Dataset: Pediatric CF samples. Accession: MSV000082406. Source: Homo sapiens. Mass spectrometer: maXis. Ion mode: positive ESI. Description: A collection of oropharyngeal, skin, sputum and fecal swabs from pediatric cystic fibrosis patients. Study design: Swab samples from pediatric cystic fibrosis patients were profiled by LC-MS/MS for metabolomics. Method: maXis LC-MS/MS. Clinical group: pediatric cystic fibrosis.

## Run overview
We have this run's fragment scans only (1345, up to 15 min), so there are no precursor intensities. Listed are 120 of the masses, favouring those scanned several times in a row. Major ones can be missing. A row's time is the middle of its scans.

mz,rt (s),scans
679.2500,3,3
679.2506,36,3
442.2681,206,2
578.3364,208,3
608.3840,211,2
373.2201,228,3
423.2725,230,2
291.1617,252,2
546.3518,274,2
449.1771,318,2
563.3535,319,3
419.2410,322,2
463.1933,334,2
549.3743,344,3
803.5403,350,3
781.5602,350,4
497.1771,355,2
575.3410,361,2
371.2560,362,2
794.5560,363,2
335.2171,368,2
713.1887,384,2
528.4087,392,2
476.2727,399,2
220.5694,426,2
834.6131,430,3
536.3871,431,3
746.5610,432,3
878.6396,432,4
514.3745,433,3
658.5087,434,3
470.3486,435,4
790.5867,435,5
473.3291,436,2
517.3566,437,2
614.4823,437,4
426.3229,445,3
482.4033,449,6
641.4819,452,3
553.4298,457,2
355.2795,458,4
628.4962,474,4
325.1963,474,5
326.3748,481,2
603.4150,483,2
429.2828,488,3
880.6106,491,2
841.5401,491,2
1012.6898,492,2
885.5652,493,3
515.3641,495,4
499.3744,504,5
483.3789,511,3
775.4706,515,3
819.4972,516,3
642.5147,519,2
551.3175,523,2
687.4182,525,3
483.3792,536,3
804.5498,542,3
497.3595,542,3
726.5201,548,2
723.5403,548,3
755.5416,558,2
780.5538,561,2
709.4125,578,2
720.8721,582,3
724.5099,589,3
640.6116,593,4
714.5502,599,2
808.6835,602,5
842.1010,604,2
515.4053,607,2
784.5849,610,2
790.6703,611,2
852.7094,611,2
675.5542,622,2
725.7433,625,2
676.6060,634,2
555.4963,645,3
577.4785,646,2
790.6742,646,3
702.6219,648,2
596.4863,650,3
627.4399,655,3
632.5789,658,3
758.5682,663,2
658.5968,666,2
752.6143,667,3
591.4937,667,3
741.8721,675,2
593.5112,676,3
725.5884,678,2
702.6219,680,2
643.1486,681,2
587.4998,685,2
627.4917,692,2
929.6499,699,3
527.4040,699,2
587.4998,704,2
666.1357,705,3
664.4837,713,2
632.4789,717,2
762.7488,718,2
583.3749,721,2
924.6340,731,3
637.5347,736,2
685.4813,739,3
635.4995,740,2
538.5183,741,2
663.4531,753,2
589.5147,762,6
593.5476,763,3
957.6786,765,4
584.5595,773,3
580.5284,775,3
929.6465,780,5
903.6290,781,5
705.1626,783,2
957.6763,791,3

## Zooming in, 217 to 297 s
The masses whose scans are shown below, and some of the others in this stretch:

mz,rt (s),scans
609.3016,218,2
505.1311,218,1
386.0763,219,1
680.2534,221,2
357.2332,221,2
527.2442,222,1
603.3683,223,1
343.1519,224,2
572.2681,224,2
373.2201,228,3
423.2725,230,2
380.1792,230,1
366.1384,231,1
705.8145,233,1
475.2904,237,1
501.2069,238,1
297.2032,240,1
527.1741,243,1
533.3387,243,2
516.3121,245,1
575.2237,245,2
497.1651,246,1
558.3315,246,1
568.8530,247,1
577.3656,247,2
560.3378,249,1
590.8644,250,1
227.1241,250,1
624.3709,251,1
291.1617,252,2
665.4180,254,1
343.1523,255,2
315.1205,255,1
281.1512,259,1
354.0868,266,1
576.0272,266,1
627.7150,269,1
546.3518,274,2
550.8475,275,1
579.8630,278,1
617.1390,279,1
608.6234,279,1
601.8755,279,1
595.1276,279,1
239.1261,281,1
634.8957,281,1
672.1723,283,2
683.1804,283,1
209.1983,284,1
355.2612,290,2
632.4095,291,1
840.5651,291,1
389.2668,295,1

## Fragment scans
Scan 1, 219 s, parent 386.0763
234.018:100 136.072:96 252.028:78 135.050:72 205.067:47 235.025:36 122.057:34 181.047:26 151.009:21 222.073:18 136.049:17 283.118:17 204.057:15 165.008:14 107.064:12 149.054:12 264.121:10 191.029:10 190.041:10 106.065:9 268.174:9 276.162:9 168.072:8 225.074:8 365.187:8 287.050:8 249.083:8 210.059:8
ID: [M+H]+ of C16H14F3N3O3S; a weak lead is Cc1c(OCC(F)(F)F)ccnc1CS(=O)c1nc2ccc(O)cc2[nH]1 or something close to it. Likely class: Benzimidazoles.
Peak formulas, by exact mass: m/z 235.025 C12H7F2NS+•; m/z 149.054 C5H10FN2S+; m/z 136.072 C3H10N3O3+; m/z 107.064 C3H11N2S+; m/z 106.065 C7H8N+
Candidates for C16H14F3N3O3S [M+H]+, with the chance of each: Cc1c(OCC(F)(F)F)ccnc1CS(=O)c1nc2ccc(O)cc2[nH]1 33%; Cc1c(OCC(F)(F)F)ccnc1CS(=O)(=O)c1nc2ccccc2[nH]1 27%; other 40%

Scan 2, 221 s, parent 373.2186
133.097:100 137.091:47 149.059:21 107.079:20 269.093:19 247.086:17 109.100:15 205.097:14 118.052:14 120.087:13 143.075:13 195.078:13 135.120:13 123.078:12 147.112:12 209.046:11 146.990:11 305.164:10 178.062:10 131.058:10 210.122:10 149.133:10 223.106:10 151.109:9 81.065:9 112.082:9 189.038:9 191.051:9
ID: Best ion formula, uncertain: C19H33O7+. This scan alone may not settle the call. Much of the strong signal is not assigned to this ion.

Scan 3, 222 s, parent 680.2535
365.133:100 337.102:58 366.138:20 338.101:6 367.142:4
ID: Tentative formulas, best first: C32H42NO15+ 0.69. Assuming C32H42NO15+: fragments: 365.133 C29H17+, 338.101 C19H16NO5+. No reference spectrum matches.

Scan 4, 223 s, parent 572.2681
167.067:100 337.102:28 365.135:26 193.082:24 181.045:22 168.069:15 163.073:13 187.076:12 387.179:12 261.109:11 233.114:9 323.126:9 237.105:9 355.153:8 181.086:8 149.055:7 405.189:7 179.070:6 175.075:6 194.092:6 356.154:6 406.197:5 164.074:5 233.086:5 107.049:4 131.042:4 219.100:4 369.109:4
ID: Best ion formula, uncertain: C27H42NO12+. This scan alone may not settle the call. Much of the strong signal is not assigned to this ion.

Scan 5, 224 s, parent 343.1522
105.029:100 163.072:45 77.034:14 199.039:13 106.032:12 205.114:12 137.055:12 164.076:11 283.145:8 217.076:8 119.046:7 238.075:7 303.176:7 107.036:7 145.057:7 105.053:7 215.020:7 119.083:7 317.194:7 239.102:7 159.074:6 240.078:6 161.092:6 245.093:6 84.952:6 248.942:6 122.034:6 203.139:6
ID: The ion is C20H23O5+. Much of the strong signal is not assigned to this ion.

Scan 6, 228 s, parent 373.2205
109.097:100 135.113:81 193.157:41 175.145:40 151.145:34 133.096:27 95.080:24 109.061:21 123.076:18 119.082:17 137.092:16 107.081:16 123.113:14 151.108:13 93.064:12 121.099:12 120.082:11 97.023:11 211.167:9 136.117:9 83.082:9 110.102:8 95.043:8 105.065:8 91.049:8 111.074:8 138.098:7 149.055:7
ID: Losses from the precursor: C6H12O6 to 193.157. Low-mass fragments fit 107.081 C3H11N2O2+. No formula scored well. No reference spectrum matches.

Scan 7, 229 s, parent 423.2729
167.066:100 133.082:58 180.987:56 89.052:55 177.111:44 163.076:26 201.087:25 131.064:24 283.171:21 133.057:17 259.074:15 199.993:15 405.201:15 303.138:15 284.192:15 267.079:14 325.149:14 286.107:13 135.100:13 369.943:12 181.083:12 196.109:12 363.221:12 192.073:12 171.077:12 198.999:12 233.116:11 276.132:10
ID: Best ion formula, uncertain: C24H39O6+. This scan alone may not settle the call. Much of the strong signal is not assigned to this ion.

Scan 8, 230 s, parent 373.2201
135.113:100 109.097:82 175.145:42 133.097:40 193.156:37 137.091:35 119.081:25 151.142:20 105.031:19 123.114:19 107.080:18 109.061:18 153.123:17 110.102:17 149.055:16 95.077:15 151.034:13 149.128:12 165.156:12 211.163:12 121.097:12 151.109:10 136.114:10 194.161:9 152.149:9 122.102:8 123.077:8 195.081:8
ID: The ion is C19H33O7+. This scan alone may not settle the call. Much of the strong signal is not assigned to this ion.

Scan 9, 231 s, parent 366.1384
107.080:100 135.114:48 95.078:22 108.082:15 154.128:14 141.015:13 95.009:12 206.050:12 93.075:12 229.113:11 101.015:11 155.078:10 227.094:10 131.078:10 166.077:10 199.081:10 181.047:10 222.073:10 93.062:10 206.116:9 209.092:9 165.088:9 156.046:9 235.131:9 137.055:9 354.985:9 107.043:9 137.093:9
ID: Low-mass fragments fit 107.080 C3H11N2O2+. No formula scored well. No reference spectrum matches.

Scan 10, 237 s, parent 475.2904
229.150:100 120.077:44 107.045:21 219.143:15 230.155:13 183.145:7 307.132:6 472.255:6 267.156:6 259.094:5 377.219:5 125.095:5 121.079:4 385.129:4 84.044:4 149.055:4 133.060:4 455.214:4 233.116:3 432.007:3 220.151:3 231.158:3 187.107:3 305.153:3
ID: Best ion formula, uncertain: C25H39N4O5+. Much of the strong signal is not assigned to this ion.

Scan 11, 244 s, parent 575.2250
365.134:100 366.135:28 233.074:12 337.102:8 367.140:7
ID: Likely formula C31H36O9 ([M+Na]+, ion C31H36NaO9+). This scan alone may not settle the call.
Peak formulas, by exact mass: m/z 365.134 C20H22NaO5+

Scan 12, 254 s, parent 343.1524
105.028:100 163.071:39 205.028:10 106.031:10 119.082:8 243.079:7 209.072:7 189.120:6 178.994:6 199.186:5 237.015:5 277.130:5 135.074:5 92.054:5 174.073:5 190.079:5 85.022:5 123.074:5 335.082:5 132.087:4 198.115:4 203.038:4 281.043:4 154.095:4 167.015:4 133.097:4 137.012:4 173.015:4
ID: Best ion formula, uncertain: C20H23O5+. Much of the strong signal is not assigned to this ion.

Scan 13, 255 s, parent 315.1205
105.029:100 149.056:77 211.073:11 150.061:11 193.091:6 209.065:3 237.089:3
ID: The ion is C18H19O5+. This scan alone may not settle the call. Much of the strong signal is not assigned to this ion.

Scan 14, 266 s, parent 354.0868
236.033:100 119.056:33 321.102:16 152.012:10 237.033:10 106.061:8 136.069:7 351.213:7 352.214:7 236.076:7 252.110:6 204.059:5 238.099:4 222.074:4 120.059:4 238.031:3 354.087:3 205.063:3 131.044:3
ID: [M+H]+ of C16H14F3N3OS, probably Cc1c(OCC(F)(F)F)ccnc1CSc1nc2ccccc2[nH]1. Likely class: Benzimidazoles.
Peak formulas, by exact mass: m/z 354.087 precursor; m/z 236.033 C12H8F2NS+
Candidates for C16H14F3N3OS [M+H]+, with the chance of each: Cc1c(OCC(F)(F)F)ccnc1CSc1nc2ccccc2[nH]1 78%; other 22%

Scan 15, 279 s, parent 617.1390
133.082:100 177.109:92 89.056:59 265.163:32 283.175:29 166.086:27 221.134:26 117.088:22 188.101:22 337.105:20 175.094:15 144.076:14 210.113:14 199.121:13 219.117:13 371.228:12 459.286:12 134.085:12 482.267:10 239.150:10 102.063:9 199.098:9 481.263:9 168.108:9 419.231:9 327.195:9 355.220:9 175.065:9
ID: Low-mass fragments fit 166.086 C9H12NO2+, 144.076 C5H10N3O2+. No formula scored well. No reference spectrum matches.

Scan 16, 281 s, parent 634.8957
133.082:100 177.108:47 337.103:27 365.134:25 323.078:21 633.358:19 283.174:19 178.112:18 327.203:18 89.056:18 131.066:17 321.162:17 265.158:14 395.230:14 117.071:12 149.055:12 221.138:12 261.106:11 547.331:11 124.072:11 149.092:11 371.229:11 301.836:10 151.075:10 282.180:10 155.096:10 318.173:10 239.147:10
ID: Low-mass fragments fit 151.075 C9H11O2+, 149.092 C5H13N2O3+. No formula scored well. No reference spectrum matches.

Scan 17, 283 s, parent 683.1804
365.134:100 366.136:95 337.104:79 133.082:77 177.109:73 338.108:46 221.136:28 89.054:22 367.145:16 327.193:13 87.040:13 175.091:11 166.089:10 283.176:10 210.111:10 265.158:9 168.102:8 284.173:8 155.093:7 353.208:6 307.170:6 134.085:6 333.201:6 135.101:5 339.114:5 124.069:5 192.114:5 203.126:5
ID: Low-mass fragments fit 168.102 C9H14NO2+, 135.101 C6H15O3+. No formula scored well. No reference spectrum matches.

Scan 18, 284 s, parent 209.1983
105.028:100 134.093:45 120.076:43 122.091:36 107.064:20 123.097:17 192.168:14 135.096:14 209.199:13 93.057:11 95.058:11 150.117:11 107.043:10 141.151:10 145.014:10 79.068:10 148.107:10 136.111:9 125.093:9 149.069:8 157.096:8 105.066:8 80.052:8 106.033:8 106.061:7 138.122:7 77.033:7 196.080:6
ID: No formula scored well. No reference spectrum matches.

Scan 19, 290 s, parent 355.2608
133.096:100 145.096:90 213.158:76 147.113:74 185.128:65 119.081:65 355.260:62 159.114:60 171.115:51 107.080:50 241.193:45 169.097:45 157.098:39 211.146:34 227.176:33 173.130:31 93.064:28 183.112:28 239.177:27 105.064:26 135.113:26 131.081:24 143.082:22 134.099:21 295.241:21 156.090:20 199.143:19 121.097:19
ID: Best ion formula, uncertain: C24H35O2+. Much of the strong signal is not assigned to this ion.

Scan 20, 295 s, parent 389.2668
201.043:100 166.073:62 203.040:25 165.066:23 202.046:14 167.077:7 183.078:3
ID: Best ion formula, uncertain: C24H37O4+. Another ion of the same compound would help confirm this. Much of the strong signal is not assigned to this ion.

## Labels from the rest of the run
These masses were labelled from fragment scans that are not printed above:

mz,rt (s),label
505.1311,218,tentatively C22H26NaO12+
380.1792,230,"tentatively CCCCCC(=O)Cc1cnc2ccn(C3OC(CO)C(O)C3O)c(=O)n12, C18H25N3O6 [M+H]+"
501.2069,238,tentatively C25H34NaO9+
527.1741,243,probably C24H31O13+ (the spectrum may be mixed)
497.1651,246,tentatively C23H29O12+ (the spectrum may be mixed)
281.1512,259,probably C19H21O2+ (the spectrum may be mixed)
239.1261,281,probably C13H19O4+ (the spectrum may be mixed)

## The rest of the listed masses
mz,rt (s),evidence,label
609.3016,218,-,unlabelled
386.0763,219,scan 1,"tentatively Cc1c(OCC(F)(F)F)ccnc1CS(=O)c1nc2ccc(O)cc2[nH]1 or an isomer, C16H14F3N3O3S [M+H]+"
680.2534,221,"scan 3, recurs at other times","unlabelled (perhaps background, or a peak's tail)"
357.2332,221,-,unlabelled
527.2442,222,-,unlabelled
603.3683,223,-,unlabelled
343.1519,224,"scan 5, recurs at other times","probably C20H23O5+ (the spectrum may be mixed) (perhaps background, or a peak's tail)"
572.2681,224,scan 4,tentatively C27H42NO12+ (the spectrum may be mixed)
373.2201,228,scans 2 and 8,tentatively C19H33O7+ (the spectrum may be mixed)
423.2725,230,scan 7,tentatively C24H39O6+ (the spectrum may be mixed)
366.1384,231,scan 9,unlabelled
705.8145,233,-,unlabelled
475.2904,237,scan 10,tentatively C25H39N4O5+ (the spectrum may be mixed)
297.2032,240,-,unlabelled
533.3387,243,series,"likely a PEG-type polymer or detergent, one of a series 44.026 Da apart in neutral mass"
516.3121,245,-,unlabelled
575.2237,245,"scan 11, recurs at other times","probably C31H36O9 [M+Na]+ (perhaps background, or a peak's tail)"
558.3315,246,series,"likely a PEG-type polymer or detergent, one of a series 44.026 Da apart in neutral mass"
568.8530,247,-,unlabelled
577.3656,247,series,"likely a PEG-type polymer or detergent, one of a series 44.026 Da apart in neutral mass"
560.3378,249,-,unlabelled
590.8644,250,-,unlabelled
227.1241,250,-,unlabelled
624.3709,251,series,"likely a PEG-type polymer or detergent, one of a series 44.026 Da apart in neutral mass"
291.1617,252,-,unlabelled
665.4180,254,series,"likely a PEG-type polymer or detergent, one of a series 44.026 Da apart in neutral mass"
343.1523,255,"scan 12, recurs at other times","tentatively C20H23O5+ (the spectrum may be mixed) (perhaps background, or a peak's tail)"
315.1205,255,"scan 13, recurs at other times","probably C18H19O5+ (the spectrum may be mixed) (perhaps background, or a peak's tail)"
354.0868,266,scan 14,"likely Cc1c(OCC(F)(F)F)ccnc1CSc1nc2ccccc2[nH]1, C16H14F3N3OS [M+H]+"
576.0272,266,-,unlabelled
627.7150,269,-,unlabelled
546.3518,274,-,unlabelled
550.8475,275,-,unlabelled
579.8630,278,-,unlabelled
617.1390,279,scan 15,unlabelled
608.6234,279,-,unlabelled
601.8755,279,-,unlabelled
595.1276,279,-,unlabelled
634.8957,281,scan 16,unlabelled
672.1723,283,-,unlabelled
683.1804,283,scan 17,unlabelled
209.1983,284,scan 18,unlabelled
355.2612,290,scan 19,tentatively C24H35O2+ (the spectrum may be mixed)
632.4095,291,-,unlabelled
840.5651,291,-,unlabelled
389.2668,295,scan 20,tentatively C24H37O4+ (the spectrum may be mixed)